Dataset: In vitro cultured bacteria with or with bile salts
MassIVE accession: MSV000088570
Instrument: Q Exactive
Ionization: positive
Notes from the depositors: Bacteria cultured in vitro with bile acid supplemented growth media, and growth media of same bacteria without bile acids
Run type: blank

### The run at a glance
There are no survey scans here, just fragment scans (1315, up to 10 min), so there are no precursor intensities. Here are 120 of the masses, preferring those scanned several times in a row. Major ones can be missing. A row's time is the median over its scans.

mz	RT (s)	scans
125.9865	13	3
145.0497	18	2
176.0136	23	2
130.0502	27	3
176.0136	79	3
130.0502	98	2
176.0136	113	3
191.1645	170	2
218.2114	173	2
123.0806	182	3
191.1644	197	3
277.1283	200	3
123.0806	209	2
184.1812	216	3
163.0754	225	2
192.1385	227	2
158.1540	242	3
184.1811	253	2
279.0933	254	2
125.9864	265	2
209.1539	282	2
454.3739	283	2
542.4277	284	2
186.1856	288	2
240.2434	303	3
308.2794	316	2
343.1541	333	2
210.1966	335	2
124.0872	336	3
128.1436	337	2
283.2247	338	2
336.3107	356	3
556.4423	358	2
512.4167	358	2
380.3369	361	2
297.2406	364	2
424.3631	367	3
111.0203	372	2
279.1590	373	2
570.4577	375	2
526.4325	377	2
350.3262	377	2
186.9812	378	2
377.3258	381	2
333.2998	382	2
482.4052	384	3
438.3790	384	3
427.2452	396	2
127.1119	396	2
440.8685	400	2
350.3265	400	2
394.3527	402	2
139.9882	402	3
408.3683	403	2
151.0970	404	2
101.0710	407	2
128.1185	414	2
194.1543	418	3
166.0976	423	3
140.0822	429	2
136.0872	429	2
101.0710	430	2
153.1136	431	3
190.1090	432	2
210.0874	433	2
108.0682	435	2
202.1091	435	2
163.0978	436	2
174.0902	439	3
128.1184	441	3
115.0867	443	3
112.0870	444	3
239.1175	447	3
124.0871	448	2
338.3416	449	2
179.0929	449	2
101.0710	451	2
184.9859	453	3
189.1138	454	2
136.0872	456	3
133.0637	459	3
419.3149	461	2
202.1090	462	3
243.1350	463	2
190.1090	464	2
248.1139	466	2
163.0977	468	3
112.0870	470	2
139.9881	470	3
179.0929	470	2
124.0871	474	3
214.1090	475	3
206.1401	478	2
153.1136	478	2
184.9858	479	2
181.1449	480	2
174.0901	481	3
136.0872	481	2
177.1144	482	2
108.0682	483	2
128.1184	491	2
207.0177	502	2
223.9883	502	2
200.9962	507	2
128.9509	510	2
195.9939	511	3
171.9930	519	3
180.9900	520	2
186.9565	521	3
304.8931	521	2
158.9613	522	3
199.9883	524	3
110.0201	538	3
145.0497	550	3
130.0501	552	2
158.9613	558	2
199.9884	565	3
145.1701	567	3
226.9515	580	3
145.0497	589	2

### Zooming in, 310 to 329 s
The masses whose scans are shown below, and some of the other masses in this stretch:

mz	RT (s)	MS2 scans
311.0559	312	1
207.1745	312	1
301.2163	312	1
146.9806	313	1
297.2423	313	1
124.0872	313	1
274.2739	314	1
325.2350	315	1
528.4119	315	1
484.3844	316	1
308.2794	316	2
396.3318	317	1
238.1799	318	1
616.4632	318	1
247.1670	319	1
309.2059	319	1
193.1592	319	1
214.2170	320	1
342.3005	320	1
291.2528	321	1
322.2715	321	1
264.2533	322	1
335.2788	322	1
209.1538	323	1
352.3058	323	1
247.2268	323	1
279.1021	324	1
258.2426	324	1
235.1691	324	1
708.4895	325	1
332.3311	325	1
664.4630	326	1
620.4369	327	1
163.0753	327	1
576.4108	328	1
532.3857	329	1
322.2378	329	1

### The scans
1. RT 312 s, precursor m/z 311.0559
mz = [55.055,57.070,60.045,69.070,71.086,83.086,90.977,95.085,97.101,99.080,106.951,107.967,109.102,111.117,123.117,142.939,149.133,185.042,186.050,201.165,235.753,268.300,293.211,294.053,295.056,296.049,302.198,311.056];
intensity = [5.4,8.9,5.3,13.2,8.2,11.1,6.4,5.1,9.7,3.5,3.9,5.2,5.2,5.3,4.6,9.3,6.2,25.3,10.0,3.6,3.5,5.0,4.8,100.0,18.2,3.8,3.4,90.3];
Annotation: Tentative composition C12H16NaO6S+.
Ranked candidates for C12H16O6S [M+Na]+: OCC1OC(Sc2ccc(O)cc2)C(O)C(O)C1O 0.41; not listed 0.59
Assigned peaks: 311.056 C12H16NaO6S+ precursor; 294.053 C12H15NaO5S+•; 185.042 C6H10NaO5+ loss of C6H6OS; 123.117 C9H15+ loss of C3HNaO6S; 111.117 C8H15+ loss of C4HNaO6S; 109.102 C8H13+; 97.101 C7H13+; 95.085 C7H11+; 83.086 C6H11+; 71.086 C5H11+; 69.070 C5H9+; 57.070 C4H9+; 55.055 C4H7+

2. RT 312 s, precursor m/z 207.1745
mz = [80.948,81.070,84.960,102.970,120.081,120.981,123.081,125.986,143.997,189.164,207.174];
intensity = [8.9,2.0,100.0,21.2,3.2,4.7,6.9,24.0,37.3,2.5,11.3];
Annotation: Tentative composition C14H23O+. This spectrum alone may not be enough to confirm it. Some main peaks are unassigned, so the spectrum may be mixed.

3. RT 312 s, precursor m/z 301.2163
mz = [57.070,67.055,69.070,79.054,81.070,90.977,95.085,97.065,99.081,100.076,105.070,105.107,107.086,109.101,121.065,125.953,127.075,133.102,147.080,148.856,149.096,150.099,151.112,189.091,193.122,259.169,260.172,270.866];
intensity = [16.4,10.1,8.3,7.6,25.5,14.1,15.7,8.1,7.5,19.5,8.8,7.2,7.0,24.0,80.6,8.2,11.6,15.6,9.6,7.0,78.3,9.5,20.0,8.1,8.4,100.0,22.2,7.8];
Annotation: C20H29O2+; most likely C20H28O2 as [M+H]+. No structure assigned.
Assigned peaks: 259.169 C17H23O2+ loss of C3H6; 193.122 C12H17O2+ loss of C8H12; 189.091 C12H13O2+ loss of C8H16; 151.112 C10H15O+ loss of C10H14O; 149.096 C10H13O+ loss of C10H16O; 147.080 C10H11O+ loss of C10H18O; 133.102 C10H13+ loss of C10H16O2; 127.075 C7H11O2+ loss of C13H18; 121.065 C8H9O+ loss of C12H20O; 109.101 C8H13+ loss of C12H16O2; 107.086 C8H11+ loss of C12H18O2; 105.070 C8H9+ loss of C12H20O2; 99.081 C6H11O+; 97.065 C6H9O+; 95.085 C7H11+; 81.070 C6H9+; 79.054 C6H7+; 69.070 C5H9+; 67.055 C5H7+; 57.070 C4H9+

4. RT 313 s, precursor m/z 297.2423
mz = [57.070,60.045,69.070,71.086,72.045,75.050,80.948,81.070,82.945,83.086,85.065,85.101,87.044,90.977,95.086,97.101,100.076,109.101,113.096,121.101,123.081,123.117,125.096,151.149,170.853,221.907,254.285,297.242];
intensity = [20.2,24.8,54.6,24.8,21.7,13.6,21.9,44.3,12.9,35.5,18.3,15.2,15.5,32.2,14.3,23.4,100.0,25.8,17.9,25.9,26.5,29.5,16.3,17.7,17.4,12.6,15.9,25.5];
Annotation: Ion formula C18H33O3+; adduct and structure open.
Assigned peaks: 297.242 C18H33O3+ precursor; 151.149 C11H19+ loss of C7H14O3; 125.096 C8H13O+ loss of C10H20O2; 123.117 C9H15+ loss of C9H18O3; 123.081 C8H11O+ loss of C10H22O2; 121.101 C9H13+ loss of C9H20O3; 113.096 C7H13O+ loss of C11H20O2; 109.101 C8H13+ loss of C10H20O3; 97.101 C7H13+; 95.086 C7H11+; 87.044 C4H7O2+; 85.101 C6H13+; 85.065 C5H9O+; 83.086 C6H11+; 81.070 C6H9+; 71.086 C5H11+; 69.070 C5H9+; 57.070 C4H9+

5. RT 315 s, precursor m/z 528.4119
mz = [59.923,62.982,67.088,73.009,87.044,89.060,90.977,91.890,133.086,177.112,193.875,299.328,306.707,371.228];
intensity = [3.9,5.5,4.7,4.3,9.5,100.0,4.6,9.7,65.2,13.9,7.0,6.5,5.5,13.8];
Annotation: C26H58NO9+; most likely C26H54O9 as [M+NH4]+. No structure assigned. Likely class: Organooxygen compounds.
Ranked candidates for C26H54O9 [M+NH4]+: CCCCCCCCCCOCCOCCOCCOCCOCCOCCOCCOCCO 0.12; CCCCCCC(CCC)OCCOCCOCCOCCOCCOCCOCCOCCO 0.07; CCCCCCCCC(C)OCCOCCOCCOCCOCCOCCOCCOCCO (in silico) 0.04; not listed 0.77
Assigned peaks: 371.228 C16H35O9+ loss of C10H23N; 177.112 C8H17O4+; 133.086 C6H13O3+; 89.060 C4H9O2+; 87.044 C4H7O2+

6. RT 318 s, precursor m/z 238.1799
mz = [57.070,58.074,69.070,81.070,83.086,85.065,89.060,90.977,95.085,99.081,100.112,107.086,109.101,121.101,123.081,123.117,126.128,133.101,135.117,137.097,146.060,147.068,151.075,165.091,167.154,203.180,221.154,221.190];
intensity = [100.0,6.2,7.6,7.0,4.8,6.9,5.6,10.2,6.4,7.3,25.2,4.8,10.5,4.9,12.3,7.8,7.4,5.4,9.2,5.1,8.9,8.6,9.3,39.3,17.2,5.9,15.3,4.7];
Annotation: Ion formula C14H24NO2+; adduct and structure open.
Assigned peaks: 221.154 C14H21O2+ loss of NH3; 165.091 C10H13O2+ loss of C4H11N; 151.075 C9H11O2+ loss of C5H13N; 137.097 C9H13O+ loss of C5H11NO; 135.117 C10H15+ loss of C4H9NO2; 133.101 C10H13+ loss of C4H11NO2; 123.117 C9H15+ loss of C5H9NO2; 123.081 C8H11O+ loss of C6H13NO; 121.101 C9H13+ loss of C5H11NO2; 109.101 C8H13+ loss of C6H11NO2; 107.086 C8H11+ loss of C6H13NO2; 99.081 C6H11O+ loss of C8H13NO; 95.085 C7H11+ loss of C7H13NO2; 85.065 C5H9O+ loss of C9H15NO; 83.086 C6H11+ loss of C8H13NO2; 81.070 C6H9+ loss of C8H15NO2; 69.070 C5H9+ loss of C9H15NO2; 57.070 C4H9+ loss of C10H15NO2

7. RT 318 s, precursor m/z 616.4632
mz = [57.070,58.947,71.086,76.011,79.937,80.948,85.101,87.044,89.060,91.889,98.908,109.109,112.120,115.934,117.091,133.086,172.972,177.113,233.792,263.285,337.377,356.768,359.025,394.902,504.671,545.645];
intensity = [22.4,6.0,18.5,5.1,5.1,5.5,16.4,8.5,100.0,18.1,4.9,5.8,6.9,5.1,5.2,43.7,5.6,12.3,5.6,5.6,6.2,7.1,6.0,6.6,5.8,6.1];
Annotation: C30H66NO11+; most likely C30H62O11 as [M+NH4]+. No structure assigned. Likely class: Organooxygen compounds.
Ranked candidates for C30H62O11 [M+NH4]+: CCCCCCCCCCOCCOCCOCCOCCOCCOCCOCCOCCOCCOCCO 0.48; CC(C)CCCCCCCOCCOCCOCCOCCOCCOCCOCCOCCOCCOCCO (in silico) 0.03; not listed 0.49
Assigned peaks: 177.113 C8H17O4+; 133.086 C6H13O3+; 117.091 C6H13O2+; 89.060 C4H9O2+; 87.044 C4H7O2+; 85.101 C6H13+; 71.086 C5H11+; 57.070 C4H9+

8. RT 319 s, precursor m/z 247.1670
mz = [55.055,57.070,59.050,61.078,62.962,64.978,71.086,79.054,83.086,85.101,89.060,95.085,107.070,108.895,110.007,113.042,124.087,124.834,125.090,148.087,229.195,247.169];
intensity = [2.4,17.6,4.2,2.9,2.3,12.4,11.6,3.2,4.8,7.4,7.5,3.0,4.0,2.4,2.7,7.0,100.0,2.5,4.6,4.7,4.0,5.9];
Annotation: Tentative composition C12H19N6+. A better scan would help confirm this.
Assigned peaks: 247.169 C12H19N6+ precursor; 148.087 C8H10N3+ loss of C4H9N3; 124.087 C6H10N3+ loss of C6H9N3; 85.101 C6H13+ loss of C6H6N6; 83.086 C6H11+ loss of C6H8N6; 71.086 C5H11+ loss of C7H8N6; 57.070 C4H9+ loss of C8H10N6

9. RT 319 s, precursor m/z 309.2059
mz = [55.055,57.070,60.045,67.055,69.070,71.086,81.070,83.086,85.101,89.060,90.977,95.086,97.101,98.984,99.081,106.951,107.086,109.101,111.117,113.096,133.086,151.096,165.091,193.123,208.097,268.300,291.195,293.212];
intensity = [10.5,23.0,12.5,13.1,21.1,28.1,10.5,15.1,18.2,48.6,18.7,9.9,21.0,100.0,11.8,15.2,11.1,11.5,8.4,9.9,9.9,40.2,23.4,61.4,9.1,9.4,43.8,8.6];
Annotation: C18H29O4+; most likely C18H28O4 as [M+H]+. No structure assigned.
Assigned peaks: 291.195 C18H27O3+ loss of H2O; 193.123 C12H17O2+ loss of C6H12O2; 165.091 C10H13O2+ loss of C8H16O2; 151.096 C6H15O4+ loss of C12H14; 113.096 C7H13O+ loss of C11H16O3; 111.117 C8H15+ loss of C10H14O4; 109.101 C8H13+; 107.086 C8H11+; 99.081 C6H11O+; 97.101 C7H13+; 95.086 C7H11+; 85.101 C6H13+; 83.086 C6H11+; 81.070 C6H9+; 71.086 C5H11+; 69.070 C5H9+; 67.055 C5H7+; 57.070 C4H9+; 55.055 C4H7+

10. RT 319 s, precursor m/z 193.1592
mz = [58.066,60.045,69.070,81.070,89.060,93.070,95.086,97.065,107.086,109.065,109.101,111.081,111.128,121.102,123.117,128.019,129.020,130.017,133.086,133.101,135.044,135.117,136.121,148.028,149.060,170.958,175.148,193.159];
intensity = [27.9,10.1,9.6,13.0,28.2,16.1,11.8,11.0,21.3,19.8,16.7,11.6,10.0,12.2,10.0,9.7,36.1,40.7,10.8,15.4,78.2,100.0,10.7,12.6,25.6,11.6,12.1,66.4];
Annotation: Tentative composition C13H21O+. This spectrum alone may not be enough to confirm it.

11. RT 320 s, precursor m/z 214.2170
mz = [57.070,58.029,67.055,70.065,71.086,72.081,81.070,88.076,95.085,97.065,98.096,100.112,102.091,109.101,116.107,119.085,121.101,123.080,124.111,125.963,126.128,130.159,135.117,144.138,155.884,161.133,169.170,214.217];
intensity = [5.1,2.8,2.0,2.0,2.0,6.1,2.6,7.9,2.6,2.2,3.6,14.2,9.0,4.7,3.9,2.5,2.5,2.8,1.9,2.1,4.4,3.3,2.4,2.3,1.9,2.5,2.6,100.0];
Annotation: Tentative composition C13H28NO+. This spectrum alone may not be enough to confirm it.
Ranked candidates for C13H27NO [M+H]+: N-methyldodecanamide, CCCCCCCCCCCC(=O)NC 0.29; Tridecanamide, CCCCCCCCCCCCC(N)=O 0.05; not listed 0.66
Assigned peaks: 214.217 C13H28NO+ precursor; 144.138 C8H18NO+ loss of C5H10; 130.159 C8H20N+ loss of C5H8O; 126.128 C8H16N+ loss of C5H12O; 116.107 C6H14NO+ loss of C7H14; 109.101 C8H13+; 102.091 C5H12NO+ loss of C8H16; 100.112 C6H14N+ loss of C7H14O; 98.096 C6H12N+ loss of C7H16O; 97.065 C6H9O+; 95.085 C7H11+; 88.076 C4H10NO+ loss of C9H18; 81.070 C6H9+; 72.081 C4H10N+ loss of C9H18O; 71.086 C5H11+ loss of C8H17NO; 70.065 C4H8N+ loss of C9H20O; 67.055 C5H7+; 58.029 C2H4NO+ loss of C11H24; 57.070 C4H9+ loss of C9H19NO

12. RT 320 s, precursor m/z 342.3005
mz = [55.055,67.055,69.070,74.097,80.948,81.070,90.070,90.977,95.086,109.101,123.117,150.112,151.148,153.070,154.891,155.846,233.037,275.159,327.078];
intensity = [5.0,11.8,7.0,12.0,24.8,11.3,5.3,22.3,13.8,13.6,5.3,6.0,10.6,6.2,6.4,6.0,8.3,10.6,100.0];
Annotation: Tentative composition C20H40NO3+. Some main peaks are unassigned, so the spectrum may be mixed.

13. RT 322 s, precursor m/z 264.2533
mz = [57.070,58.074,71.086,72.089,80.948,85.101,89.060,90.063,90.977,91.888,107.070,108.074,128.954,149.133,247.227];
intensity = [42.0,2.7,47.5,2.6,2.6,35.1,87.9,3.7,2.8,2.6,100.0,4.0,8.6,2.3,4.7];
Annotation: C14H34NO3+; most likely C14H30O3 as [M+NH4]+. No structure assigned. Likely class: Organooxygen compounds.
Ranked candidates for C14H30O3 [M+NH4]+: 2-(2-decoxyethoxy)ethanol, CCCCCCCCCCOCCOCCO 0.40; 2-[2-(8-methylnonoxy)ethoxy]ethanol, CC(C)CCCCCCCOCCOCCO 0.09; 2-[2-(7-methylnonoxy)ethoxy]ethanol, CCC(C)CCCCCCOCCOCCO 0.04; 2-[2-(3-methylnonoxy)ethoxy]ethanol, CCCCCCC(C)CCOCCOCCO 0.03; not listed 0.44
Assigned peaks: 247.227 C14H31O3+ loss of NH3; 107.070 C4H11O3+ loss of C10H23N; 85.101 C6H13+; 71.086 C5H11+; 57.070 C4H9+

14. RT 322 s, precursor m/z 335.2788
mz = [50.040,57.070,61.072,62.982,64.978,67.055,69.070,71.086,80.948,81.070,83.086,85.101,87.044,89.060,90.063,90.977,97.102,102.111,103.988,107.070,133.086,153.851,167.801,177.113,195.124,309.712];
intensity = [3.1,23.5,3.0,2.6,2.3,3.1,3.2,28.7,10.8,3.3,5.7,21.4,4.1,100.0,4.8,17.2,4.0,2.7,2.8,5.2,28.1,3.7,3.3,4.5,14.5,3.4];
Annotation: Tentatively 2-[2-[2-(2-decoxyethoxy)ethoxy]ethoxy]ethanol, CCCCCCCCCCOCCOCCOCCOCCO or a related isomer (C18H38O5, [M+H]+). Likely class: Organooxygen compounds.
Assigned peaks: 195.124 C8H19O5+ loss of C10H20; 107.070 C4H11O3+; 87.044 C4H7O2+; 85.101 C6H13+; 83.086 C6H11+; 71.086 C5H11+; 57.070 C4H9+

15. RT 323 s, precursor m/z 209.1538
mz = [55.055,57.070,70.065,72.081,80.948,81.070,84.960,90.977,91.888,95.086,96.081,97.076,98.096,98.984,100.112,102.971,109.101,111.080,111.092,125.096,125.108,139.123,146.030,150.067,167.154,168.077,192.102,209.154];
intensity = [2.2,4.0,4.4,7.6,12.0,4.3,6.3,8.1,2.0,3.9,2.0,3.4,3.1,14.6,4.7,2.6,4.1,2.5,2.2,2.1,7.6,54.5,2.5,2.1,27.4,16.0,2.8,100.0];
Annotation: Fragments with one fitting formula: 167.154 C10H19N2+, 139.123 C8H15N2+, 109.101 C8H13+, 100.112 C6H14N+, 95.086 C7H11+, 81.070 C6H9+, 72.081 C4H10N+. No confident formula. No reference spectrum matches.

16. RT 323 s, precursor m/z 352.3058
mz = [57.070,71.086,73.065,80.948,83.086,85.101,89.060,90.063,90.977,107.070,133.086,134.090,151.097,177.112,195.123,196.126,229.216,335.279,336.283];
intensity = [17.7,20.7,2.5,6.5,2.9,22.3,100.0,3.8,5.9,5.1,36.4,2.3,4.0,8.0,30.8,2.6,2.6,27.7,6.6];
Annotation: Appears at about the same time as scan 14, and the two masses fit one molecule, C18H38O5, as [M+H]+ there and [M+NH4]+ here. That would make the ion C18H42NO5+.
Ranked candidates for C18H38O5 [M+NH4]+: 2-[2-[2-(2-decoxyethoxy)ethoxy]ethoxy]ethanol, CCCCCCCCCCOCCOCCOCCOCCO 0.37; 2-[2-[2-[2-(8-methylnonoxy)ethoxy]ethoxy]ethoxy]ethanol, CC(C)CCCCCCCOCCOCCOCCOCCO 0.05; not listed 0.58
Assigned peaks: 335.279 C18H39O5+ loss of NH3; 195.123 C8H19O5+ loss of C10H23N; 151.097 C6H15O4+; 107.070 C4H11O3+; 85.101 C6H13+; 71.086 C5H11+; 57.070 C4H9+

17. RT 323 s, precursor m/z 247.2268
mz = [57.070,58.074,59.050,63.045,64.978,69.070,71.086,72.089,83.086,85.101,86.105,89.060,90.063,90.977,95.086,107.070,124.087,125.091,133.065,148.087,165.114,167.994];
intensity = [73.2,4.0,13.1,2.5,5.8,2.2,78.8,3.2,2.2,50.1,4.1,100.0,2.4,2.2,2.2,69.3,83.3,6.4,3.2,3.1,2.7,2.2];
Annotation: Comes out with scan 13, and the two masses fit one molecule, C14H30O3, as [M+NH4]+ there and [M+H]+ here. Tentatively 2-(2-decoxyethoxy)ethanol, CCCCCCCCCCOCCOCCO or a related isomer (C14H30O3, [M+H]+). Likely class: Organooxygen compounds.
Assigned peaks: 107.070 C4H11O3+ loss of C10H20; 85.101 C6H13+ loss of C8H18O3; 71.086 C5H11+ loss of C9H20O3; 59.050 C3H7O+ loss of C11H24O2; 57.070 C4H9+ loss of C10H22O3

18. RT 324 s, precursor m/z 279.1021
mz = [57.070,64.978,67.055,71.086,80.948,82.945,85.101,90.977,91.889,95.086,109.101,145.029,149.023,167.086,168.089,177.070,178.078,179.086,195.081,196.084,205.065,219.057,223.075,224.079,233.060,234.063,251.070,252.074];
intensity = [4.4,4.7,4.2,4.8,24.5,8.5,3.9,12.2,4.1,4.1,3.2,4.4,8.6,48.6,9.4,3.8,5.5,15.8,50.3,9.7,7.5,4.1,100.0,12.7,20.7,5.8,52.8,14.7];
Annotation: Tentative composition C18H15O3+.
Assigned peaks: 251.070 C16H11O3+ loss of C2H4; 233.060 C16H9O2+ loss of C2H6O; 223.075 C15H11O2+ loss of C3H4O; 205.065 C15H9O+ loss of C3H6O2; 195.081 C14H11O+ loss of C4H4O2; 179.086 C14H11+ loss of C4H4O3; 167.086 C13H11+ loss of C5H4O3; 149.023 C8H5O3+ loss of C10H10; 145.029 C9H5O2+ loss of C9H10O; 67.055 C5H7+

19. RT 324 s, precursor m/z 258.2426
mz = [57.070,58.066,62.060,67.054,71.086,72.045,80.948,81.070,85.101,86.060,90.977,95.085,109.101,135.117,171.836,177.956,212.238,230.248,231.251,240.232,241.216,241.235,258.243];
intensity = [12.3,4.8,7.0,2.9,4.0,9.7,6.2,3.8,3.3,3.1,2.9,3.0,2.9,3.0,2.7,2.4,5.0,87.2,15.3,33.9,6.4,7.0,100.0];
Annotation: C15H32NO2+; most likely C15H31NO2 as [M+H]+. No structure assigned. Likely class: Carboxylic acids and derivatives.
Ranked candidates for C15H31NO2 [M+H]+: CCCCCCCCCCCCN(C=O)CCO (in silico) 0.20; not listed 0.80
Assigned peaks: 258.243 C15H32NO2+ precursor; 241.216 C15H29O2+ loss of NH3; 240.232 C15H30NO+ loss of H2O; 230.248 C14H32NO+ loss of CO; 212.238 C14H30N+ loss of CH2O2; 81.070 C6H9+; 72.045 C3H6NO+ loss of C12H26O; 71.086 C5H11+ loss of C10H21NO2; 62.060 C2H8NO+ loss of C13H24O; 58.066 C3H8N+; 57.070 C4H9+

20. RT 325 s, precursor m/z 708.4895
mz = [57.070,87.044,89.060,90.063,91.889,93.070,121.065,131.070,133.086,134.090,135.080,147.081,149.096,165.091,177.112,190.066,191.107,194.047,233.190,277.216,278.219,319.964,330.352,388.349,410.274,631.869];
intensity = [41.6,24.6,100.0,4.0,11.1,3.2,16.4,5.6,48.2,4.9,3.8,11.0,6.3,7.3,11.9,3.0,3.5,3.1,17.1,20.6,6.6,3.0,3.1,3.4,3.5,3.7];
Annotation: Likely Octoxynol-11, CC(C)(C)CC(C)(C)c1ccc(OCCOCCOCCOCCOCCOCCOCCOCCOCCOCCOCCO)cc1 (C36H66O12, [M+NH4]+). Likely class: Benzene and substituted derivatives.
Ranked candidates for C36H66O12 [M+NH4]+: Octoxynol-11, CC(C)(C)CC(C)(C)c1ccc(OCCOCCOCCOCCOCCOCCOCCOCCOCCOCCOCCO)cc1 0.75; CCCCCCCCc1ccc(OCCOCCOCCOCCOCCOCCOCCOCCOCCOCCOCCO)cc1 0.03; not listed 0.22
Assigned peaks: 277.216 C18H29O2+ from *CCOCCOc1ccc(C(C)(C)CC(C)(C)C)cc1; 233.190 C16H25O+ from *CCOc1ccc(C(C)(C)CC(C)(C)C)cc1; 177.112 C8H17O4+ from *CCOCCOCCOCCO; 165.091 C10H13O2+; 149.096 C10H13O+; 147.081 C10H11O+; 133.086 C6H13O3+ from *CCOCCOCCO; 131.070 C6H11O3+; 121.065 C8H9O+; 89.060 C4H9O2+ from *CCOCCO; 87.044 C4H7O2+; 57.070 C4H9+ from *C(C)(C)C

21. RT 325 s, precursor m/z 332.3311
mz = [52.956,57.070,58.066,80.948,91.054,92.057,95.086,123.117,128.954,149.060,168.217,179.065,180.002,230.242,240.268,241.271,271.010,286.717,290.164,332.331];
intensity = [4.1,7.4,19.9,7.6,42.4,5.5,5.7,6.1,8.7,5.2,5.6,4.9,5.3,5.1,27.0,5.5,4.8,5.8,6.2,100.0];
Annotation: Tentatively dodecyl-[(4-ethylphenyl)methyl]-dimethylazanium, CCCCCCCCCCCC[N+](C)(C)Cc1ccc(CC)cc1 or a related isomer (C23H42N, [M]+). Likely class: Benzene and substituted derivatives. A better scan would help confirm this.
Assigned peaks: 332.331 C23H42N+ precursor; 240.268 C16H34N+ loss of C7H8; 123.117 C9H15+; 95.086 C7H11+; 91.054 C7H7+; 58.066 C3H8N+; 57.070 C4H9+

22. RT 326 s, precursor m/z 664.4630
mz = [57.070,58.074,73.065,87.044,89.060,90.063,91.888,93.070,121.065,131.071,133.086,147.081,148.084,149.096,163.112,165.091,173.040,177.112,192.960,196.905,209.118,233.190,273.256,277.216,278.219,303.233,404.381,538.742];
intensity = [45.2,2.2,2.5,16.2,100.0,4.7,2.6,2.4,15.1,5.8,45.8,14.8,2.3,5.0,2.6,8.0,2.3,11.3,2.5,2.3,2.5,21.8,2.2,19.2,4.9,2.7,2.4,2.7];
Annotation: C34H66NO11+; most likely C34H62O11 as [M+NH4]+. No structure assigned.
Ranked candidates for C34H62O11 [M+NH4]+: Oxtoxynol-10, CC(C)(C)CC(C)(C)c1ccc(OCCOCCOCCOCCOCCOCCOCCOCCOCCOCCO)cc1 0.48; CCCCCCCCc1ccc(OCCOCCOCCOCCOCCOCCOCCOCCOCCOCCO)cc1 0.10; not listed 0.42
Assigned peaks: 277.216 C18H29O2+; 233.190 C16H25O+; 177.112 C8H17O4+; 165.091 C10H13O2+; 149.096 C10H13O+; 147.081 C10H11O+; 133.086 C6H13O3+; 131.071 C6H11O3+; 121.065 C8H9O+; 89.060 C4H9O2+; 87.044 C4H7O2+; 57.070 C4H9+

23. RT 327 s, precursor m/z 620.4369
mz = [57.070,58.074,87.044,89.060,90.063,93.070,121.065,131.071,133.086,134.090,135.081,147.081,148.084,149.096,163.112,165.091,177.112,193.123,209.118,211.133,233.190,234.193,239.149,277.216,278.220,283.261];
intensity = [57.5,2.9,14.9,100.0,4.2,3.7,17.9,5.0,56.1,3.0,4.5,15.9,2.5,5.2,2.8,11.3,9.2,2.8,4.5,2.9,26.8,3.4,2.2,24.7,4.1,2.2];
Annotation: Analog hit: Nonoxynol-9 | CCCCCCCCCc1ccc(OCCOCCOCCOCCOCCOCCOCCOCCOCCO)cc1 | [M+NH4]+ | delta -14.0157 | -CH2. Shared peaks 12, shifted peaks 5. Likely C32H58O10, observed as [M+NH4]+. Reads as one CH2 fewer (demethylated form or lower homolog). Treat the relationship as a lead only.
Assigned peaks: 277.216 C18H29O2+; 233.190 C16H25O+; 211.133 C12H19O3+; 209.118 C12H17O3+; 193.123 C12H17O2+; 177.112 C8H17O4+; 165.091 C10H13O2+; 163.112 C11H15O+; 149.096 C10H13O+; 147.081 C10H11O+; 135.081 C9H11O+; 133.086 C6H13O3+; 131.071 C6H11O3+; 121.065 C8H9O+; 93.070 C7H9+; 89.060 C4H9O2+; 87.044 C4H7O2+; 57.070 C4H9+

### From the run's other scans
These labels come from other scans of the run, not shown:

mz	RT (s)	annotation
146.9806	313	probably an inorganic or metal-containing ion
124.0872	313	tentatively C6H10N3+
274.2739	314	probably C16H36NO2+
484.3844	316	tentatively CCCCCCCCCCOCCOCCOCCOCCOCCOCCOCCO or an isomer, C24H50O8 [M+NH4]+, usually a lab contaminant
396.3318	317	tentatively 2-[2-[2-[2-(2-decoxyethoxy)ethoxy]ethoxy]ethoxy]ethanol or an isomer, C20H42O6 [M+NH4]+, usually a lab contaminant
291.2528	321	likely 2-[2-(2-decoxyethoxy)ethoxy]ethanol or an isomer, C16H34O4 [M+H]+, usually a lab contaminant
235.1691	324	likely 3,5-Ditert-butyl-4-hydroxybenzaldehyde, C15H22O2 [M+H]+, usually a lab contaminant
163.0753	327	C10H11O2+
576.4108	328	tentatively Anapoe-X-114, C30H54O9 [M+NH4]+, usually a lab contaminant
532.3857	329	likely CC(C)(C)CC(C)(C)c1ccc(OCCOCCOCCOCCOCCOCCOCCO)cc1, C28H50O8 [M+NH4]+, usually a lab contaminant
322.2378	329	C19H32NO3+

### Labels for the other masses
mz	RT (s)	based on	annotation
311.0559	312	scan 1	tentatively C12H16NaO6S+
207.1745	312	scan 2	tentatively C14H23O+ (the spectrum may be mixed)
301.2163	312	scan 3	probably C20H28O2 [M+H]+
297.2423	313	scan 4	C18H33O3+
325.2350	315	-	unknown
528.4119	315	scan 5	probably C26H54O9 [M+NH4]+
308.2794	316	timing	probably [M+NH4]+ of the molecule that gives 291.2528 (likely 2-[2-(2-decoxyethoxy)ethoxy]ethanol or an isomer), usually a lab contaminant
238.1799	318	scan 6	C14H24NO2+
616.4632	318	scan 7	probably C30H62O11 [M+NH4]+
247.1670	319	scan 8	tentatively C12H19N6+
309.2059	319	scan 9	probably C18H28O4 [M+H]+
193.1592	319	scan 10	tentatively C13H21O+
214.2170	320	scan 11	tentatively C13H28NO+
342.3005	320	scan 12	tentatively C20H40NO3+ (the spectrum may be mixed)
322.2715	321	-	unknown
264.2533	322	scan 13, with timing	probably [M+NH4]+ of the molecule that gives 247.2268 (tentatively 2-(2-decoxyethoxy)ethanol or an isomer), usually a lab contaminant
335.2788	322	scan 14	tentatively 2-[2-[2-(2-decoxyethoxy)ethoxy]ethoxy]ethanol or an isomer, C18H38O5 [M+H]+, usually a lab contaminant
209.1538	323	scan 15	unknown
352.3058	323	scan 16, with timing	probably [M+NH4]+ of the molecule that gives 335.2788 (C18H38O5), usually a lab contaminant
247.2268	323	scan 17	tentatively 2-(2-decoxyethoxy)ethanol or an isomer, C14H30O3 [M+H]+, usually a lab contaminant
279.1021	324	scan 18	tentatively C18H15O3+
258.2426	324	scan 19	probably C15H31NO2 [M+H]+
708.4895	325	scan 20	likely Octoxynol-11, C36H66O12 [M+NH4]+, usually a lab contaminant
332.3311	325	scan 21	tentatively dodecyl-[(4-ethylphenyl)methyl]-dimethylazanium or an isomer, C23H42N [M]+, usually a lab contaminant
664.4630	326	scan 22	probably C34H62O11 [M+NH4]+, in a PEG-type series, so probably a contaminant
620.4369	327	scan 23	probably C32H58O10 [M+NH4]+, in a PEG-type series, so probably a contaminant

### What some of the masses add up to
- At 321 s, 2 masses probably come from one molecule, likely 2-[2-(2-decoxyethoxy)ethoxy]ethanol or an isomer (C16H34O4), usually a lab contaminant: 291.2528 [M+H]+ and 308.2794 [M+NH4]+.
- At 322 s, 2 masses probably come from one molecule, tentatively 2-[2-[2-(2-decoxyethoxy)ethoxy]ethoxy]ethanol or an isomer (C18H38O5), usually a lab contaminant: 335.2788 [M+H]+ and 352.3058 [M+NH4]+.
- At 323 s, 2 masses probably come from one molecule, tentatively 2-(2-decoxyethoxy)ethanol or an isomer (C14H30O3), usually a lab contaminant: 247.2268 [M+H]+ and 264.2533 [M+NH4]+.